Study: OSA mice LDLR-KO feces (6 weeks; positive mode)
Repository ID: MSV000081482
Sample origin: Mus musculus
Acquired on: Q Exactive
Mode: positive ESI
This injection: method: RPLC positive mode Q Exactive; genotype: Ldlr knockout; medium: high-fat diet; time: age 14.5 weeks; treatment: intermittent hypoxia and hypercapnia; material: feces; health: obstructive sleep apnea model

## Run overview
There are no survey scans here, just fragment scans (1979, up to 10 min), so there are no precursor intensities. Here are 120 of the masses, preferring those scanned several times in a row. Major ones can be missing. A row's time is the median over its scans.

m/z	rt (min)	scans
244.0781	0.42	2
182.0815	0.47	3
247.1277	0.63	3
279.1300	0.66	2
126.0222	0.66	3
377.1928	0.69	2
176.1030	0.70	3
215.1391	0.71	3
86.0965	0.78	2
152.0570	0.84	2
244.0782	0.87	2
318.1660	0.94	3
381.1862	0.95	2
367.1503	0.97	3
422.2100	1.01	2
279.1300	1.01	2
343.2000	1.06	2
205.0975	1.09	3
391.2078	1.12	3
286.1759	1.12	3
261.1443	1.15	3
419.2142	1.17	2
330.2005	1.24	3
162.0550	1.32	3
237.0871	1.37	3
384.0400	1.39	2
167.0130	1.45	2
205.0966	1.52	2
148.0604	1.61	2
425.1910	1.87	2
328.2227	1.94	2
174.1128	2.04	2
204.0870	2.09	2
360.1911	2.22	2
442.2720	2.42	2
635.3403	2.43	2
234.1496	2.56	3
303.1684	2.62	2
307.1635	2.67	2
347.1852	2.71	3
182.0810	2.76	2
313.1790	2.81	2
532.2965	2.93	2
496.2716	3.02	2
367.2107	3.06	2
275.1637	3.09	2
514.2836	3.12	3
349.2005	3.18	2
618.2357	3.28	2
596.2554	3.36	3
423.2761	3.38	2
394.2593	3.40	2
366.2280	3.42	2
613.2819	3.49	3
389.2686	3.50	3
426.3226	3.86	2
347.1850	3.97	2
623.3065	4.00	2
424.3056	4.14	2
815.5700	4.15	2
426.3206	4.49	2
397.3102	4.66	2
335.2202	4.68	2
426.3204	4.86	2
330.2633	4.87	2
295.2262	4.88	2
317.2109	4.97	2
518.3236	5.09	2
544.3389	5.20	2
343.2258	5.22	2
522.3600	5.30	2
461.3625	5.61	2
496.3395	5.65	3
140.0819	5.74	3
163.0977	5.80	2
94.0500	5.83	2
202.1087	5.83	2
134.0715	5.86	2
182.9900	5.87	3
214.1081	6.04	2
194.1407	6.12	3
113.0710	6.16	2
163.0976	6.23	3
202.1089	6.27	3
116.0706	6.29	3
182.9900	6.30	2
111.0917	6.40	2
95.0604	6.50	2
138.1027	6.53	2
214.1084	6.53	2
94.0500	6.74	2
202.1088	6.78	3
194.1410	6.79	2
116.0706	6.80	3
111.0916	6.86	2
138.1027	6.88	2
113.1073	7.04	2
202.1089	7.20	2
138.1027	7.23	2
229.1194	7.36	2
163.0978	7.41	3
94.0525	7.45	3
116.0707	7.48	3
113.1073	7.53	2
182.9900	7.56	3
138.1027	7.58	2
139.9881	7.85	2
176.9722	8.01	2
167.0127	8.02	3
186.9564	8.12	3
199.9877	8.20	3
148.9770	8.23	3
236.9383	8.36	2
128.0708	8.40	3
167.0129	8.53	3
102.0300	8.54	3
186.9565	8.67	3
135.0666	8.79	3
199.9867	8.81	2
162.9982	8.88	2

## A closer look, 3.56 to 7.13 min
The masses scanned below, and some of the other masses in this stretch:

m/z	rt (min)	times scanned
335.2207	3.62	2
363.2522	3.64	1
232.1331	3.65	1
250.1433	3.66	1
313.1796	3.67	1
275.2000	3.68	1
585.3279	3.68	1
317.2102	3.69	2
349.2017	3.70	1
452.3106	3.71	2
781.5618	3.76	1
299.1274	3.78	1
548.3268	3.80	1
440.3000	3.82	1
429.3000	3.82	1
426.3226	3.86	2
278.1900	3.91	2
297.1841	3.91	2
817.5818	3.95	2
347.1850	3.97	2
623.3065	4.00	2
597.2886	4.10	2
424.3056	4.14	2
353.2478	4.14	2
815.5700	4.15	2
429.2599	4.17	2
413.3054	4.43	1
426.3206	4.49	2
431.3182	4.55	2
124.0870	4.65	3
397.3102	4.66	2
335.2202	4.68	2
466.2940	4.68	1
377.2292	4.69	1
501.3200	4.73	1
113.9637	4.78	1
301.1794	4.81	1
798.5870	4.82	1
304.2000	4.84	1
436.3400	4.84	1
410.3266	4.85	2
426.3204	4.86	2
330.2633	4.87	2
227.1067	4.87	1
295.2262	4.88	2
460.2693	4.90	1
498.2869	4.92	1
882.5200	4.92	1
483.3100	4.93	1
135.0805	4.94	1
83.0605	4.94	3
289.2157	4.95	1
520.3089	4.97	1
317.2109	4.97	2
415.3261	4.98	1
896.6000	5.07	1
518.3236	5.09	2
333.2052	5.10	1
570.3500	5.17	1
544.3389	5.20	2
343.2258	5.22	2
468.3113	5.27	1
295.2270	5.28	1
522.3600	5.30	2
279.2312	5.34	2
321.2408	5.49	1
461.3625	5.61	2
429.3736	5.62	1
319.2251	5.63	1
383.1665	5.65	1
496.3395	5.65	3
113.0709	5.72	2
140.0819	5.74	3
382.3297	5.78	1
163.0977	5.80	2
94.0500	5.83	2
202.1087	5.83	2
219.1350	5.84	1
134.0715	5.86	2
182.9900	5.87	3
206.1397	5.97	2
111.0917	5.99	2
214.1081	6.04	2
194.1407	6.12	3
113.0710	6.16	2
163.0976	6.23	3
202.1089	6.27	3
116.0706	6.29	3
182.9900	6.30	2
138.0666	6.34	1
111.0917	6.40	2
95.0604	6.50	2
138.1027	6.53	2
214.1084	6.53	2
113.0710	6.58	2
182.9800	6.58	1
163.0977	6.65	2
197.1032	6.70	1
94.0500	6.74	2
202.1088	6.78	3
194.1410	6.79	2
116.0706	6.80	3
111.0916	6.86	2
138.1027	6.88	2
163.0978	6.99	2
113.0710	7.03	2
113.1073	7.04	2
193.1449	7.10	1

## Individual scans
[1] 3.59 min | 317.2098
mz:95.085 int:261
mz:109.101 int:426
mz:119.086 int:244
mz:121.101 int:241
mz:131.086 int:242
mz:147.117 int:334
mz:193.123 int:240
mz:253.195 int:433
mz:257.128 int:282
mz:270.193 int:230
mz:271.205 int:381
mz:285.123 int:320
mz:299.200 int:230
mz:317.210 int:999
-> Likely formula C20H28O3 ([M+H]+, ion C20H29O3+). (p = 0.70). Likely class: Prenol lipids.
Fragment ions:
- 95.085 C7H11+
- 109.101 C8H13+
- 119.086 C9H11+ (C11H18O3 lost)
- 121.101 C9H13+ (C11H16O3 lost)
- 131.086 C10H11+ (C10H18O3 lost)
- 147.117 C11H15+ (C9H14O3 lost)
- 193.123 C12H17O2+ (C8H12O lost)
- 253.195 C19H25+ (CH2O2 + H2O lost)
- 271.205 C19H27O+ (CH2O2 lost)
- 299.200 C20H27O2+ (H2O lost)
- 317.210 C20H29O3+ precursor
Candidates for C20H28O3 [M+H]+, with the chance of each:
- 7% C=C1C(=O)C23CCC1CC2C1(C)CCCC(C)(C(=O)O)C1CC3
- 4% C=C1C(=O)C23CCC4C(C)(C(=O)O)CCCC4(C)C2CCC1C3
- 89% none of these

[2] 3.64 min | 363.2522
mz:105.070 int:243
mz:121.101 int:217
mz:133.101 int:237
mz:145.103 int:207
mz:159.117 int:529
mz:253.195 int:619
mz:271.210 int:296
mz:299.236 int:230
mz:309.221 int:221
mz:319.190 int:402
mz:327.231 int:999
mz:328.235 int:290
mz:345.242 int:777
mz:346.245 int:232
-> The ion is C22H35O4+. (p = 1.00). Likely class: Steroids and steroid derivatives.
Fragment ions:
- 105.070 C8H9+
- 121.101 C9H13+
- 133.101 C10H13+
- 159.117 C12H15+
- 253.195 C19H25+
- 299.236 C21H31O+ (CH2O2 + H2O lost)
- 309.221 C22H29O+ (3 H2O lost)
- 319.190 C19H27O4+ (C3H8 lost)
- 327.231 C22H31O2+ (2 H2O lost)
- 345.242 C22H33O3+ (H2O lost)

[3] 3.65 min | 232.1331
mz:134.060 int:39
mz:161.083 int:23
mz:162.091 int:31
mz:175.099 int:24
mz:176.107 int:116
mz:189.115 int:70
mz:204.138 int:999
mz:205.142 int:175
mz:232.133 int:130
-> The ion is C14H18NO2+. (p = 1.00).
Fragment ions:
- 176.107 C11H14NO+ (C3H4O lost)
- 204.138 C13H18NO+ (CO lost)
- 232.133 C14H18NO2+ precursor

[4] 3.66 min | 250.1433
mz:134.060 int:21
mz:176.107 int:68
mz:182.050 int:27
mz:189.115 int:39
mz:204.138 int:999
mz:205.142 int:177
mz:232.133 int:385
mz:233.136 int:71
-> The ion is C14H20NO3+. (p = 1.00).
Fragment ions:
- 176.107 C11H14NO+ (C3H6O2 lost)
- 204.138 C13H18NO+ (CH2O2 lost)
- 232.133 C14H18NO2+ (H2O lost)

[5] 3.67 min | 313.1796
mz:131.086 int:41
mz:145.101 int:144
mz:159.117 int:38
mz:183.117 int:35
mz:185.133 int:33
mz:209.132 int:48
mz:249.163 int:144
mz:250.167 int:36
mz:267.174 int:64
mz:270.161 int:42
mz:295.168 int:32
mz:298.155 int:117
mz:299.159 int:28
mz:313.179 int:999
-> The ion is C20H25O3+. (p = 1.00).
Fragment ions:
- 131.086 C10H11+ (C10H14O3 lost)
- 145.101 C11H13+ (C9H12O3 lost)
- 159.117 C12H15+ (C8H10O3 lost)
- 183.117 C14H15+ (C6H10O3 lost)
- 185.133 C14H17+ (C6H8O3 lost)
- 209.132 C16H17+ (C4H8O3 lost)
- 249.163 C19H21+ (CH2O2 + H2O lost)
- 267.174 C19H23O+ (CH2O2 lost)
- 295.168 C20H23O2+ (H2O lost)
- 313.179 C20H25O3+ precursor

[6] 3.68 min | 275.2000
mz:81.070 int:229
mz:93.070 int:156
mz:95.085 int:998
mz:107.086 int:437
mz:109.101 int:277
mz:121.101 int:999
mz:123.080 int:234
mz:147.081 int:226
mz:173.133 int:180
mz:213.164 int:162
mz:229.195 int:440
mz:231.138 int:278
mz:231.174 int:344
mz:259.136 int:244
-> The ion is C18H27O2+. (p = 1.00).
Fragment ions:
- 81.070 C6H9+ (C12H18O2 lost)
- 93.070 C7H9+ (C11H18O2 lost)
- 95.085 C7H11+ (C11H16O2 lost)
- 107.086 C8H11+ (C10H16O2 lost)
- 109.101 C8H13+ (C10H14O2 lost)
- 121.101 C9H13+ (C9H14O2 lost)
- 123.080 C8H11O+ (C10H16O lost)
- 147.081 C10H11O+ (C8H16O lost)
- 173.133 C13H17+ (C5H10O2 lost)
- 213.164 C16H21+ (C2H6O2 lost)
- 229.195 C17H25+ (CH2O2 lost)
- 231.138 C15H19O2+ (C3H8 lost)
- 231.174 C16H23O+ (C2H4O lost)

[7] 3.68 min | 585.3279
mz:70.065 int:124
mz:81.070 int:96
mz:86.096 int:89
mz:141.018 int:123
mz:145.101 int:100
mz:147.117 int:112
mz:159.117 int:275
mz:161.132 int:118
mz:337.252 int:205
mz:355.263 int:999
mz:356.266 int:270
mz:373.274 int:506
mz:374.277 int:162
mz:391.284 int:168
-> Fragments with one fitting formula: 161.132 C12H17+, 159.117 C12H15+, 147.117 C11H15+, 145.101 C11H13+, 86.096 C5H12N+, 81.070 C6H9+, 70.065 C4H8N+.

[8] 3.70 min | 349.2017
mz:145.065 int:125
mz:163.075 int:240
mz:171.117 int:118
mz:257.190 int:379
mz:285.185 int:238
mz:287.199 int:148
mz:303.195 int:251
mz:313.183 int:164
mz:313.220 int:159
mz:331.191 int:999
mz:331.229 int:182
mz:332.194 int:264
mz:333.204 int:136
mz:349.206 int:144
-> Likely formula C20H28O5 ([M+H]+, ion C20H29O5+). (p = 0.89).
Fragment ions:
- 145.065 C10H9O+
- 163.075 C10H11O2+ (C10H18O3 lost)
- 171.117 C13H15+ (C7H14O5 lost)
- 257.190 C18H25O+ (C2H4O4 lost)
- 285.185 C19H25O2+ (CH2O2 + H2O lost)
- 287.199 C19H27O2+ (CH2O3 lost)
- 303.195 C19H27O3+ (CH2O2 lost)
- 331.191 C20H27O4+ (H2O lost)

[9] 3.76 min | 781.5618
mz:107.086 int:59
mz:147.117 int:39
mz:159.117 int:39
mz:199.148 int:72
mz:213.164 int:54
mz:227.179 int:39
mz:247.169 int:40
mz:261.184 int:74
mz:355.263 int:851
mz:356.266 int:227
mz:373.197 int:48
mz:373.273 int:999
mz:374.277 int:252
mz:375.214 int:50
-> The ion is C48H77O8+. (p = 1.00). Likely class: Steroids and steroid derivatives.
Fragment ions:
- 107.086 C8H11+
- 199.148 C15H19+
- 213.164 C16H21+
- 247.169 C16H23O2+
- 261.184 C17H25O2+
- 355.263 C24H35O2+
- 373.197 C29H25+
- 373.273 C24H37O3+
- 375.214 C22H31O5+

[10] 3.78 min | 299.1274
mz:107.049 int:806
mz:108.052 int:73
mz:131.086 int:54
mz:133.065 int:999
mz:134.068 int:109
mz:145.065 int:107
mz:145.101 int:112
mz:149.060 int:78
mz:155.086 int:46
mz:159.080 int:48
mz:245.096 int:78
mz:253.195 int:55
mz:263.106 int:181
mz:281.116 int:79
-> Formula C18H18O4, ion [M+H]+. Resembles Enterolactone (O=C1OCC(Cc2cccc(O)c2)C1Cc1cccc(O)c1) but not peak for peak; possibly an isomer. (Furanoid lignans).
Fragment ions:
- 107.049 C7H7O+ (C11H12O3 lost)
- 133.065 C9H9O+ (C9H10O3 lost)
- 145.065 C10H9O+ (C8H10O3 lost)
- 149.060 C9H9O2+ (C9H10O2 lost)
- 159.080 C11H11O+ (C7H8O3 lost)
- 245.096 C18H13O+ (3 H2O lost)
- 263.106 C18H15O2+ (2 H2O lost)
- 281.116 C18H17O3+ (H2O lost)

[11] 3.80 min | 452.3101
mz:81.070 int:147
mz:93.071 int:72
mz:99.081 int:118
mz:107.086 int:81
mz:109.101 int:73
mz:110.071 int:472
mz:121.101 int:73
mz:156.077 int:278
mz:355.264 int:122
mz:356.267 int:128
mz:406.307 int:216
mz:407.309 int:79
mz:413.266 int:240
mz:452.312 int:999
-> Likely formula C24H41N3O5 ([M+H]+, ion C24H42N3O5+). (p = 0.85). Likely class: Carboxylic acids and derivatives. This scan alone may not settle the call.
Fragment ions:
- 81.070 C6H9+
- 93.071 C7H9+
- 99.081 C6H11O+
- 107.086 C8H11+
- 109.101 C8H13+
- 110.071 C5H8N3+
- 121.101 C9H13+
- 156.077 C6H10N3O2+
- 406.307 C23H40N3O3+ (CH2O2 lost)
- 452.312 C24H42N3O5+ precursor
Candidates for C24H41N3O5 [M+H]+, with the chance of each:
- 10% O=C(O)CCCCCCCCCCCCCCCCC(=O)NC(Cc1cnc[nH]1)C(=O)O (in silico)
- 3% O=C(CCCCCCCC1OC1CCCCCCCCO)NC(Cc1cnc[nH]1)C(=O)O (in silico)
- 87% none of these

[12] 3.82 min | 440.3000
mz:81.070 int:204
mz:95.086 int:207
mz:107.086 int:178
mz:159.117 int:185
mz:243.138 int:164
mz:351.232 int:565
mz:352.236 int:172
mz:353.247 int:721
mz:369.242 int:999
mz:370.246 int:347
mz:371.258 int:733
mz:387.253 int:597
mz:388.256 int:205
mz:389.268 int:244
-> Likely formula C24H38O6 ([M+NH4]+, ion C24H42NO6+). (p = 0.92). Likely class: Steroids and steroid derivatives.
Fragment ions:
- 81.070 C6H9+
- 95.086 C7H11+
- 107.086 C8H11+
- 159.117 C12H15+
- 351.232 C24H31O2+
- 369.242 C24H33O3+
- 387.253 C24H35O4+ (2 H2O + NH3 lost)

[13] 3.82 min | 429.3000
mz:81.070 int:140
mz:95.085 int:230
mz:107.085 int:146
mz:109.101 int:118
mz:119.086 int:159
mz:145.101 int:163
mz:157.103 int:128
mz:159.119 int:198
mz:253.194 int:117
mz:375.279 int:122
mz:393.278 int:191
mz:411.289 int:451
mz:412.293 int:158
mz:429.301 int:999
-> The ion is C27H41O4+. (p = 1.00). Likely class: Steroids and steroid derivatives.
Fragment ions:
- 81.070 C6H9+
- 95.085 C7H11+
- 107.085 C8H11+
- 109.101 C8H13+
- 119.086 C9H11+
- 145.101 C11H13+
- 253.194 C19H25+ (C8H16O4 lost)
- 393.278 C27H37O2+ (2 H2O lost)
- 411.289 C27H39O3+ (H2O lost)
- 429.301 C27H41O4+ precursor

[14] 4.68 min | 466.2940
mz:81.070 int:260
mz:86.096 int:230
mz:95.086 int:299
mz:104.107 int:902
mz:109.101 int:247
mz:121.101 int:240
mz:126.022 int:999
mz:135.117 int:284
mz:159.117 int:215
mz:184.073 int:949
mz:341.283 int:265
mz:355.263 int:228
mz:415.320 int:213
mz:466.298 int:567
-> Lipid: LPC 14:1 (C22H44NO7P, [M+H]+).
Fragment ions:
- 81.070 C6H9+
- 86.096 C5H12N+
- 95.086 C7H11+
- 104.107 C5H14NO+
- 109.101 C8H13+
- 121.101 C9H13+
- 135.117 C10H15+
- 159.117 C12H15+
- 184.073 C5H15NO4P+
- 466.298 C22H45NO7P+ precursor

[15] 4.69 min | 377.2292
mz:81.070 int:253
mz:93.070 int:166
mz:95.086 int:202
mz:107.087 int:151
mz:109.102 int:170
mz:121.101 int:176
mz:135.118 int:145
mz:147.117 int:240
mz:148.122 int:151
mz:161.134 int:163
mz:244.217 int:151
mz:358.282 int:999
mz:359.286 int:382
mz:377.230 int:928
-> Tentative composition C22H33O5+. This spectrum alone may not be enough to confirm it.

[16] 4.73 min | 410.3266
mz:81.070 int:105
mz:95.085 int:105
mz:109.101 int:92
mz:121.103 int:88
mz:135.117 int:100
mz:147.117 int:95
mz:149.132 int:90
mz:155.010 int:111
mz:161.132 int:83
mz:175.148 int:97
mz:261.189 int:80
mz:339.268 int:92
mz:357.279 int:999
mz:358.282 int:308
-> C24H40O4, seen as [M+NH4]+. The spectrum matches ChenoDeoxyCholic acid, CC(CCC(=O)O)C1CCC2C3C(O)CC4CC(O)CCC4(C)C3CCC12C (MSI level 2). Ambiguous: Deoxycholic acid (CC(CCC(=O)O)C1CCC2C3CCC4CC(O)CCC4(C)C3CC(O)C12C) fits too. Compound class: Lipids and lipid-like molecules > Steroids and steroid derivatives.
Fragment ions:
- 81.070 C6H9+
- 95.085 C7H11+
- 109.101 C8H13+
- 135.117 C10H15+
- 147.117 C11H15+
- 149.132 C11H17+
- 161.132 C12H17+
- 175.148 C13H19+
- 339.268 C24H35O+
- 357.279 C24H37O2+ (2 H2O + NH3 lost)

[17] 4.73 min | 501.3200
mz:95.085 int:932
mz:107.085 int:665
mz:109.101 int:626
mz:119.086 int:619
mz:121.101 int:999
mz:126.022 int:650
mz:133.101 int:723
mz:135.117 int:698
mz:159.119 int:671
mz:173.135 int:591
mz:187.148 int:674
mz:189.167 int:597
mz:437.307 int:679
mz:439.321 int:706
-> Tentative composition C30H45O6+. (p = 0.80).
Fragment ions:
- 95.085 C7H11+
- 107.085 C8H11+
- 109.101 C8H13+
- 119.086 C9H11+
- 121.101 C9H13+
- 133.101 C10H13+
- 135.117 C10H15+
- 187.148 C14H19+
- 437.307 C29H41O3+ (CH2O2 + H2O lost)
- 439.321 C29H43O3+ (CH2O3 lost)

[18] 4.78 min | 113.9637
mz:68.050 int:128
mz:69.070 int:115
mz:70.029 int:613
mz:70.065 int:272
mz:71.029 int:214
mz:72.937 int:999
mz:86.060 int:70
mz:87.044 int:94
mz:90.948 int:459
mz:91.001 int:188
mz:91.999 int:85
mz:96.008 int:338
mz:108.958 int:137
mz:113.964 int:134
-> Likely iron adduct ion: FeC2H4NO+. (p = 0.97)

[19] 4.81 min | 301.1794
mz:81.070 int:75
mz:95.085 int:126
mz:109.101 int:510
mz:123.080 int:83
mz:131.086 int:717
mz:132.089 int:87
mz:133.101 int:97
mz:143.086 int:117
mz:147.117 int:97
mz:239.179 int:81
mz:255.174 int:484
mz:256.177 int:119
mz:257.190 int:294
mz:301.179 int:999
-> Mass differences fit CO2 to 257.190, CH2O2 to 255.174. Candidate ion formulas, none certain: C19H25O3+ 0.88. Under C19H25O3+: fragment formulas: 257.190 C18H25O+, 255.174 C18H23O+, 239.179 C18H23+, 147.117 C11H15+, 143.086 C11H11+, 133.101 C10H13+, 131.086 C10H11+, 123.080 C8H11O+, 109.101 C8H13+, 95.085 C7H11+, 81.070 C6H9+.

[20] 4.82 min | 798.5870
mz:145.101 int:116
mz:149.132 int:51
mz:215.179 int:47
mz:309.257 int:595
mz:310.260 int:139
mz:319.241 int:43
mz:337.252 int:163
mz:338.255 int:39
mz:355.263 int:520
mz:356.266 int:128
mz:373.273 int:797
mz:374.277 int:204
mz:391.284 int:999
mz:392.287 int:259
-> Likely 12-Ketolithocholic acid, CC(CCC(=O)O)C1CCC2C3CCC4CC(O)CCC4(C)C3CC(=O)C12C or a close isomer (C24H38O4, [2M+NH4]+). (p = 0.76). Likely class: Steroids and steroid derivatives. This ion alone may not settle the call.
Fragment ions:
- 145.101 C11H13+
- 149.132 C11H17+
- 215.179 C16H23+
- 309.257 C23H33+
- 319.241 C24H31+
- 337.252 C24H33O+
- 355.263 C24H35O2+
- 373.273 C24H37O3+
- 391.284 C24H39O4+

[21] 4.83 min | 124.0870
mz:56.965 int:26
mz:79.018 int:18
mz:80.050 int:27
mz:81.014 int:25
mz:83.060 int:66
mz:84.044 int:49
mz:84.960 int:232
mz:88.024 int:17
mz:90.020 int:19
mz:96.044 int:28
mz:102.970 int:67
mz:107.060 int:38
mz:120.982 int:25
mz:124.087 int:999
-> Tentative composition C6H10N3+. This spectrum alone may not be enough to confirm it.

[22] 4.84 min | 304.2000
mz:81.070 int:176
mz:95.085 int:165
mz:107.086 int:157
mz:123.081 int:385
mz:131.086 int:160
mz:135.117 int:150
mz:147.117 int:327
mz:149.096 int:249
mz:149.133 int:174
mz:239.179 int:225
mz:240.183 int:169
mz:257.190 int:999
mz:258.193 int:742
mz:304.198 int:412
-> Tentative composition C19H27O3+. The selected precursor is its M+1 isotope peak. (p = 0.52)

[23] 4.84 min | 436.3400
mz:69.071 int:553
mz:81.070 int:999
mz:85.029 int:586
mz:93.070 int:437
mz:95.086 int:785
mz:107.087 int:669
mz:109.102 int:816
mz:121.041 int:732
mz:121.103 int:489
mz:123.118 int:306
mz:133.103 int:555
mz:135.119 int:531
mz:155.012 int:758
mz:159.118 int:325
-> Tentative composition C26H46NO4+. (p = 0.77).
Fragment ions:
- 69.071 C5H9+
- 81.070 C6H9+
- 85.029 C4H5O2+
- 93.070 C7H9+
- 95.086 C7H11+
- 107.087 C8H11+
- 109.102 C8H13+
- 121.103 C9H13+
- 123.118 C9H15+
- 159.118 C12H15+
Candidates for C26H42O4 [M+NH4]+, with the chance of each:
- 10% Maxacalcitol, C=C1C(=CC=C2CCCC3(C)C2CCC3C(C)OCCC(C)(C)O)CC(O)CC1O
- 90% none of these

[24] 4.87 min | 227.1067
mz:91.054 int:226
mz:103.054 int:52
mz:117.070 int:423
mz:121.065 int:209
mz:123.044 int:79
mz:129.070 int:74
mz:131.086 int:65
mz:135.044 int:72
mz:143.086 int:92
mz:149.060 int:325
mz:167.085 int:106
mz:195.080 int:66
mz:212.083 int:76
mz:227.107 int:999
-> Tentatively Pinosylvin methyl ether, COc1cc(O)cc(C=Cc2ccccc2)c1 (C15H14O2, [M+H]+). (p = 0.57). Likely class: Stilbenes.
Fragment ions:
- 91.054 C7H7+ (C8H8O2 lost)
- 103.054 C8H7+ (C7H8O2 lost)
- 117.070 C9H9+ (C6H6O2 lost)
- 121.065 C8H9O+ (C7H6O lost)
- 123.044 C7H7O2+ (C8H8 lost)
- 129.070 C10H9+ (C5H6O2 lost)
- 131.086 C10H11+ (C5H4O2 lost)
- 135.044 C8H7O2+ (C7H8 lost)
- 143.086 C11H11+ (C4H4O2 lost)
- 149.060 C9H9O2+ (C6H6 lost)
- 167.085 C13H11+ (C2H4O2 lost)
- 195.080 C14H11O+ (CH4O lost)
- 227.107 C15H15O2+ precursor
Candidates for C15H14O2 [M+H]+, with the chance of each:
- 57% Pinosylvin methyl ether, COc1cc(O)cc(C=Cc2ccccc2)c1
- 4% C=C1C(OC)=CC(=O)C1C=Cc1ccccc1
- 3% 5-methoxy-2-[(E)-2-phenylethenyl]phenol, COc1ccc(C=Cc2ccccc2)c(O)c1
- 36% none of these

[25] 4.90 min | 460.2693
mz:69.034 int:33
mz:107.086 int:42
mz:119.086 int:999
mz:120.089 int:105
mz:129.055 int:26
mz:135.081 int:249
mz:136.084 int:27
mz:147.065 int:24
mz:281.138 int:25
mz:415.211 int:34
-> Fragments with one fitting formula: 119.086 C9H11+. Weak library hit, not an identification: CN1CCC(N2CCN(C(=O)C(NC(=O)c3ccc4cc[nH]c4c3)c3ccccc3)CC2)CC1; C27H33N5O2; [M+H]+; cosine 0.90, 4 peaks.

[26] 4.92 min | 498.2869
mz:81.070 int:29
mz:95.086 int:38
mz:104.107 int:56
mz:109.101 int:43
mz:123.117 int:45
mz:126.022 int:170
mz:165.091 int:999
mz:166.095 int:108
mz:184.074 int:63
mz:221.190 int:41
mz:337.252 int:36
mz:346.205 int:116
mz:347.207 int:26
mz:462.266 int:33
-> Likely formula C26H43NO6S ([M+H]+, ion C26H44NO6S+). (p = 0.85). Likely class: Prenol lipids.
Fragment ions:
- 104.107 C5H14NO+
- 109.101 C8H13+
- 123.117 C9H15+
- 126.022 C2H8NO3S+
- 165.091 C10H13O2+
- 221.190 C15H25O+
- 346.205 C17H32NO4S+ (C9H12O2 lost)
Candidates for C26H43NO6S [M+H]+, with the chance of each:
- 15% Cc1c(C)c2c(c(C)c1O)CCC(C)(CCCC(C)CCCC(C)C(=O)NCCS(=O)(=O)O)O2 (in silico)
- 85% none of these

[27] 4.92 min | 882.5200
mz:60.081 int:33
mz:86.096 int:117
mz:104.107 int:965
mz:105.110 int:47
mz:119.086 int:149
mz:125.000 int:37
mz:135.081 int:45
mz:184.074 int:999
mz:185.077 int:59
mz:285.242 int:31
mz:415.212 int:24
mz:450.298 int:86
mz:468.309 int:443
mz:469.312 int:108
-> Fragments with one fitting formula: 119.086 C9H11+, 104.107 C5H14NO+, 86.096 C5H12N+. Commonly read as 104.107 (choline), though other structures fit.

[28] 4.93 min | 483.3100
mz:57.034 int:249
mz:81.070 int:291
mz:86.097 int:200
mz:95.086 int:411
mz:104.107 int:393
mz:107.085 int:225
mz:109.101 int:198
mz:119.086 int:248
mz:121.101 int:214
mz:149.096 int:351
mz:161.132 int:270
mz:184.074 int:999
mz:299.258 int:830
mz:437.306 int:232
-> Mass differences fit CH2O2 to 437.306. Fragments with one fitting formula: 161.132 C12H17+, 121.101 C9H13+, 119.086 C9H11+, 109.101 C8H13+, 107.085 C8H11+, 104.107 C5H14NO+, 95.086 C7H11+, 86.097 C5H12N+, 81.070 C6H9+, 57.034 C3H5O+. Commonly read as 104.107 (choline), though other structures fit.

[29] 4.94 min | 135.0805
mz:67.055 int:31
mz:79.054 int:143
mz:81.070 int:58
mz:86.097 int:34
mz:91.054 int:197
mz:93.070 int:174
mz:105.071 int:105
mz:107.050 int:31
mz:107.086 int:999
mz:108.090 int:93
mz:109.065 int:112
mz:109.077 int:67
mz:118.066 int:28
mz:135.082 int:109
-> The ion is C9H11O+. (p = 1.00). Likely class: Benzene and substituted derivatives. Possibly formed in the source.
Fragment ions:
- 79.054 C6H7+ (C3H4O lost)
- 81.070 C6H9+ (C3H2O lost)
- 91.054 C7H7+ (C2H4O lost)
- 93.070 C7H9+ (C2H2O lost)
- 105.071 C8H9+ (CH2O lost)
- 107.086 C8H11+ (CO lost)
- 109.065 C7H9O+ (C2H2 lost)
- 135.082 C9H11O+ precursor

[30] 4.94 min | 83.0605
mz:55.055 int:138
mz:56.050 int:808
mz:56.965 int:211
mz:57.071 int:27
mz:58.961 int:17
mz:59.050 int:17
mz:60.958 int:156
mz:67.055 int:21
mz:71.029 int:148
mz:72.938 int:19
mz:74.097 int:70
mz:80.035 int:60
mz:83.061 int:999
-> Tentatively Fomepizole, Cc1cn[nH]c1 (C4H6N2, [M+H]+). (p = 0.67). Likely class: Azoles.
Fragment ions:
- 56.050 C3H6N+ (HCN lost)
- 83.061 C4H7N2+ precursor
Candidates for C4H6N2 [M+H]+, with the chance of each:
- 67% Fomepizole, Cc1cn[nH]c1
- 7% 4-methylimidazole, Cc1cnc[nH]1
- 26% none of these

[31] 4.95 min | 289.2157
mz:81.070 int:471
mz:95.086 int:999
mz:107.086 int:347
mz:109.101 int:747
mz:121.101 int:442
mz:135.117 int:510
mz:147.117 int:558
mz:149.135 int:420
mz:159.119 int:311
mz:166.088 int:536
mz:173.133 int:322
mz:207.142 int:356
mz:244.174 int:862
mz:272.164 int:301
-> Fragments with one fitting formula: 173.133 C13H17+, 147.117 C11H15+, 135.117 C10H15+, 121.101 C9H13+, 109.101 C8H13+, 107.086 C8H11+, 95.086 C7H11+, 81.070 C6H9+.

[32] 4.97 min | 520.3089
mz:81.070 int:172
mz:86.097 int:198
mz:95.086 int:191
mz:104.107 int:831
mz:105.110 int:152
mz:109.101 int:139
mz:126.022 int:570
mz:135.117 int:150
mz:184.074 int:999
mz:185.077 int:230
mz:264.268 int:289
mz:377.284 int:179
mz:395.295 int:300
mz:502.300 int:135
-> Mass differences fit H2O to 502.300. Candidate ion formulas, none certain: C29H46NO5S+ 0.58. Under C29H46NO5S+: assigned product ions: 502.300 C29H44NO4S+, 377.284 C27H37O+, 264.268 C18H34N+, 135.117 C10H15+, 126.022 C2H8NO3S+, 109.101 C8H13+, 104.107 C5H14NO+, 95.086 C7H11+, 86.097 C5H12N+, 81.070 C6H9+.

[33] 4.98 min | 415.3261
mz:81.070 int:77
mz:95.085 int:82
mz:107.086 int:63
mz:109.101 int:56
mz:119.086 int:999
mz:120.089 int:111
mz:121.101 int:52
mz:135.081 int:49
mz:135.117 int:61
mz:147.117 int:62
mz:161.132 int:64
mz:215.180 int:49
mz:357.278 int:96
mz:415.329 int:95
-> Fragments with one fitting formula: 161.132 C12H17+, 147.117 C11H15+, 135.117 C10H15+, 121.101 C9H13+, 119.086 C9H11+, 109.101 C8H13+, 107.086 C8H11+, 95.085 C7H11+, 81.070 C6H9+.

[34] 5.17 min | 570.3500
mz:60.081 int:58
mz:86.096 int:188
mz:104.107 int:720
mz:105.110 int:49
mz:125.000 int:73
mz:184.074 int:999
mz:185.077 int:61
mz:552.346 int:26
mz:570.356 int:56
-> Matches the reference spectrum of LPC 22:5: C30H52NO7P, ion [M+H]+. Double-bond position and branching are not determined. (lysophosphatidylcholine).
Fragment ions:
- 86.096 C5H12N+
- 104.107 C5H14NO+
- 125.000 C2H6O4P+
- 184.074 C5H15NO4P+
- 552.346 C30H51NO6P+ (H2O lost)
- 570.356 C30H53NO7P+ precursor

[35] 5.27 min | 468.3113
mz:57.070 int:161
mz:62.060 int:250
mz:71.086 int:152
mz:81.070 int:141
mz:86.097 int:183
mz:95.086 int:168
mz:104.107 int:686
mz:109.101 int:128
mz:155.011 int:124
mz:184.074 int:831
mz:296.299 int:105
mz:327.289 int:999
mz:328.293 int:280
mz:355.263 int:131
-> The ion is C22H47NO7P+. (p = 1.00). Likely class: Glycerophospholipids.
Fragment ions:
- 57.070 C4H9+
- 62.060 C2H8NO+
- 71.086 C5H11+
- 81.070 C6H9+
- 86.097 C5H12N+
- 95.086 C7H11+
- 104.107 C5H14NO+
- 109.101 C8H13+
- 155.011 C3H8O5P+
- 184.074 C5H15NO4P+
- 327.289 C20H39O3+ (C2H8NO4P lost)

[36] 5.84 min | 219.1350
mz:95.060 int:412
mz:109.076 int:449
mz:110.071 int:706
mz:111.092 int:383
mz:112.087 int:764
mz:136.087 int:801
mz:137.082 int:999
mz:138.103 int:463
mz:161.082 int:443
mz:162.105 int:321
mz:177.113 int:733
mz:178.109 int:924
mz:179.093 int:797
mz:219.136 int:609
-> The ion is C10H15N6+. (p = 0.97).
Fragment ions:
- 95.060 C5H7N2+ (C5H8N4 lost)
- 109.076 C6H9N2+ (C4H6N4 lost)
- 110.071 C5H8N3+ (C5H7N3 lost)
- 111.092 C6H11N2+ (C4H4N4 lost)
- 112.087 C5H10N3+ (C5H5N3 lost)
- 136.087 C7H10N3+ (C3H5N3 lost)
- 137.082 C6H9N4+ (C4H6N2 lost)
- 138.103 C7H12N3+ (C3H3N3 lost)
- 161.082 C8H9N4+ (C2H6N2 lost)
- 178.109 C8H12N5+ (C2H3N lost)
- 219.136 C10H15N6+ precursor

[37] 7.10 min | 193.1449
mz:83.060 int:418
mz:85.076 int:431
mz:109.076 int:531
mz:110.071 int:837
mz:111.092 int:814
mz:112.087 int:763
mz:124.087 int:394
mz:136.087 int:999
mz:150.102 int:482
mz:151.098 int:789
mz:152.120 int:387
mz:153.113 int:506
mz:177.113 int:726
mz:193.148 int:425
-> Level 4: C10H17N4+.
Fragment ions:
- 83.060 C4H7N2+ (C6H10N2 lost)
- 85.076 C4H9N2+ (C6H8N2 lost)
- 109.076 C6H9N2+ (C4H8N2 lost)
- 110.071 C5H8N3+ (C5H9N lost)
- 111.092 C6H11N2+ (C4H6N2 lost)
- 112.087 C5H10N3+ (C5H7N lost)
- 124.087 C6H10N3+ (C4H7N lost)
- 136.087 C7H10N3+ (C3H7N lost)
- 150.102 C8H12N3+ (C2H5N lost)
- 151.098 C7H11N4+ (C3H6 lost)
- 153.113 C7H13N4+ (C3H4 lost)

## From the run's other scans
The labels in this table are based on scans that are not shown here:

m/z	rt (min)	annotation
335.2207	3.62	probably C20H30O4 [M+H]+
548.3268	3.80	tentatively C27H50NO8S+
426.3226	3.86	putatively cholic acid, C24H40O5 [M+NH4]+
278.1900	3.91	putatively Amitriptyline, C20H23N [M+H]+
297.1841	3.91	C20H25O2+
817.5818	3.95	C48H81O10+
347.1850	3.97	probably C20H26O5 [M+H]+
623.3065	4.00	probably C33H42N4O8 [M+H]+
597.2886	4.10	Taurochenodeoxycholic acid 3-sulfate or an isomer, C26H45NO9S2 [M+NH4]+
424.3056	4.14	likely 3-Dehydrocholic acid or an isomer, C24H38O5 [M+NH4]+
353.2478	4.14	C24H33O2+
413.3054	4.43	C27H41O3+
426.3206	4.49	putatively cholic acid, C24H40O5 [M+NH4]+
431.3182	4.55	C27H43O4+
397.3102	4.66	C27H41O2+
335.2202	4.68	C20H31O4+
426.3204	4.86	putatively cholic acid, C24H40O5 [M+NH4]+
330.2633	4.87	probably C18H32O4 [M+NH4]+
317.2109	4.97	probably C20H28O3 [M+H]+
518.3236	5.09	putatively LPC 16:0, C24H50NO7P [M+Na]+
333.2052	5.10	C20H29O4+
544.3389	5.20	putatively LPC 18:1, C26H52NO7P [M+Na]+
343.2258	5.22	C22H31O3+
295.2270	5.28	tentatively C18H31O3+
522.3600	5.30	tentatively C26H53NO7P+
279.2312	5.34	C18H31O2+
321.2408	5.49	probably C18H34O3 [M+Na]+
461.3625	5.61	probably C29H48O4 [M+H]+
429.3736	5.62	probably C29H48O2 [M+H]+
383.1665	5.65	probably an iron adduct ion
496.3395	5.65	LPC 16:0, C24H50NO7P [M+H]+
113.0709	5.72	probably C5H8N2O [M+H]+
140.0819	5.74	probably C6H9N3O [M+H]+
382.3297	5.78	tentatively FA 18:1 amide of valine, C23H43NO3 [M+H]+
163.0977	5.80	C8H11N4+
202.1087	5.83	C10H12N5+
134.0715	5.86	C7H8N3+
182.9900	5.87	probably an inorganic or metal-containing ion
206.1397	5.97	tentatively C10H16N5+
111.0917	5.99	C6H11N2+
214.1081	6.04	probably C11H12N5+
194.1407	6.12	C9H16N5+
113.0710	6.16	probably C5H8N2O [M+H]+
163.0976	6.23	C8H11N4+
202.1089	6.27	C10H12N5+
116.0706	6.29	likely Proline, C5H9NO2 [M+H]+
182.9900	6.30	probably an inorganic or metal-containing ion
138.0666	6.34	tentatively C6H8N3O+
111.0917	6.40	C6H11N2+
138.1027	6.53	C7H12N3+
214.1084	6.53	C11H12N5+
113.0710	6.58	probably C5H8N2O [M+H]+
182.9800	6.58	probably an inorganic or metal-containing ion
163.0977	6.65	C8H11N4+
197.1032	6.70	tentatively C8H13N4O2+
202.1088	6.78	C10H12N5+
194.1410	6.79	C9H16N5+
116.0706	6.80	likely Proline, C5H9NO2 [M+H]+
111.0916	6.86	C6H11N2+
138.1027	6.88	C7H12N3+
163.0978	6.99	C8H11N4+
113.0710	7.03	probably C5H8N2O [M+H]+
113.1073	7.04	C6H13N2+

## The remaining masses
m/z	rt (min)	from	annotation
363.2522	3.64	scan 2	C22H35O4+
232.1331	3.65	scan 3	C14H18NO2+
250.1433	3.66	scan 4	C14H20NO3+
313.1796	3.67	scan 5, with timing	probably [M+H-2H2O]+ of the molecule that gives 349.2017 (C20H28O5)
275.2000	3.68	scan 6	C18H27O2+
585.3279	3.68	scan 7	unknown
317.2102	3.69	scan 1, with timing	probably [M+H-H2O]+ of the molecule that gives 335.2207 (C20H30O4)
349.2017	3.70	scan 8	probably C20H28O5 [M+H]+
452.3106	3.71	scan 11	probably C24H41N3O5 [M+H]+
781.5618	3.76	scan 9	C48H77O8+
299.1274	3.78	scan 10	tentatively Enterolactone or an isomer, C18H18O4 [M+H]+
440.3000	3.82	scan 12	probably C24H38O6 [M+NH4]+
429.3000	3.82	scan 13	C27H41O4+
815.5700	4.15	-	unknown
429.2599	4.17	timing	probably [M+Na]+ of the molecule that gives 424.3056 (likely 3-Dehydrocholic acid or an isomer)
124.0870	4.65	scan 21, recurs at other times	tentatively C6H10N3+ (perhaps background, or a peak's tail)
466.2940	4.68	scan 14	LPC 14:1, C22H44NO7P [M+H]+
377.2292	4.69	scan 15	tentatively C22H33O5+
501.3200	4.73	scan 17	tentatively C30H45O6+
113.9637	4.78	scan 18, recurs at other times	probably an iron adduct ion (perhaps background, or a peak's tail)
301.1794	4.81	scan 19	unknown
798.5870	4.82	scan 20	likely 12-Ketolithocholic acid or an isomer, C24H38O4 [2M+NH4]+
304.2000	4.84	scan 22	perhaps an isotope peak of C19H27O3+
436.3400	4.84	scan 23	tentatively C26H46NO4+
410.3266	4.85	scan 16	putatively ChenoDeoxyCholic acid or an isomer, C24H40O4 [M+NH4]+
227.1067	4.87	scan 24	tentatively Pinosylvin methyl ether, C15H14O2 [M+H]+
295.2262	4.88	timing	probably [M+H-H2O]+ of the molecule that gives 330.2633 (C18H32O4)
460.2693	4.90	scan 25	unknown
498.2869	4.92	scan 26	probably C26H43NO6S [M+H]+
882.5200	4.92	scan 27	unknown
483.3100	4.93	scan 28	unknown
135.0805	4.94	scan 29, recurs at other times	C9H11O+ (perhaps background, or a peak's tail)
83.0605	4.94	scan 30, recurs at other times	tentatively Fomepizole, C4H6N2 [M+H]+ (perhaps background, or a peak's tail)
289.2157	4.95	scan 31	unknown
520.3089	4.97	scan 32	unknown
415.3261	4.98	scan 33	unknown
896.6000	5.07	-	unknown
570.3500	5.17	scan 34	putatively LPC 22:5, C30H52NO7P [M+H]+
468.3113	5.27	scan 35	C22H47NO7P+
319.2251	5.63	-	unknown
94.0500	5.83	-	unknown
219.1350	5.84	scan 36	C10H15N6+
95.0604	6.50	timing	probably [M+H-H2O]+ of the molecule that gives 113.0710 (C5H8N2O)
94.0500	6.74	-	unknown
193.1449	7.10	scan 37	C10H17N4+

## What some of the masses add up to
- At 3.62 min, 2 masses probably come from one molecule, C20H30O4: 335.2207 [M+H]+ and 317.2102 [M+H-H2O]+.
- At 3.70 min, 2 masses probably come from one molecule, C20H28O5: 349.2017 [M+H]+ and 313.1796 [M+H-2H2O]+.
- At 4.14 min, 2 masses probably come from one molecule, likely 3-Dehydrocholic acid or an isomer (C24H38O5): 424.3056 [M+NH4]+ and 429.2599 [M+Na]+.
- At 4.87 min, 2 masses probably come from one molecule, C18H32O4: 330.2633 [M+NH4]+ and 295.2262 [M+H-H2O]+.
- At 6.58 min, 2 masses probably come from one molecule, C5H8N2O: 113.0710 [M+H]+ and 95.0604 [M+H-H2O]+.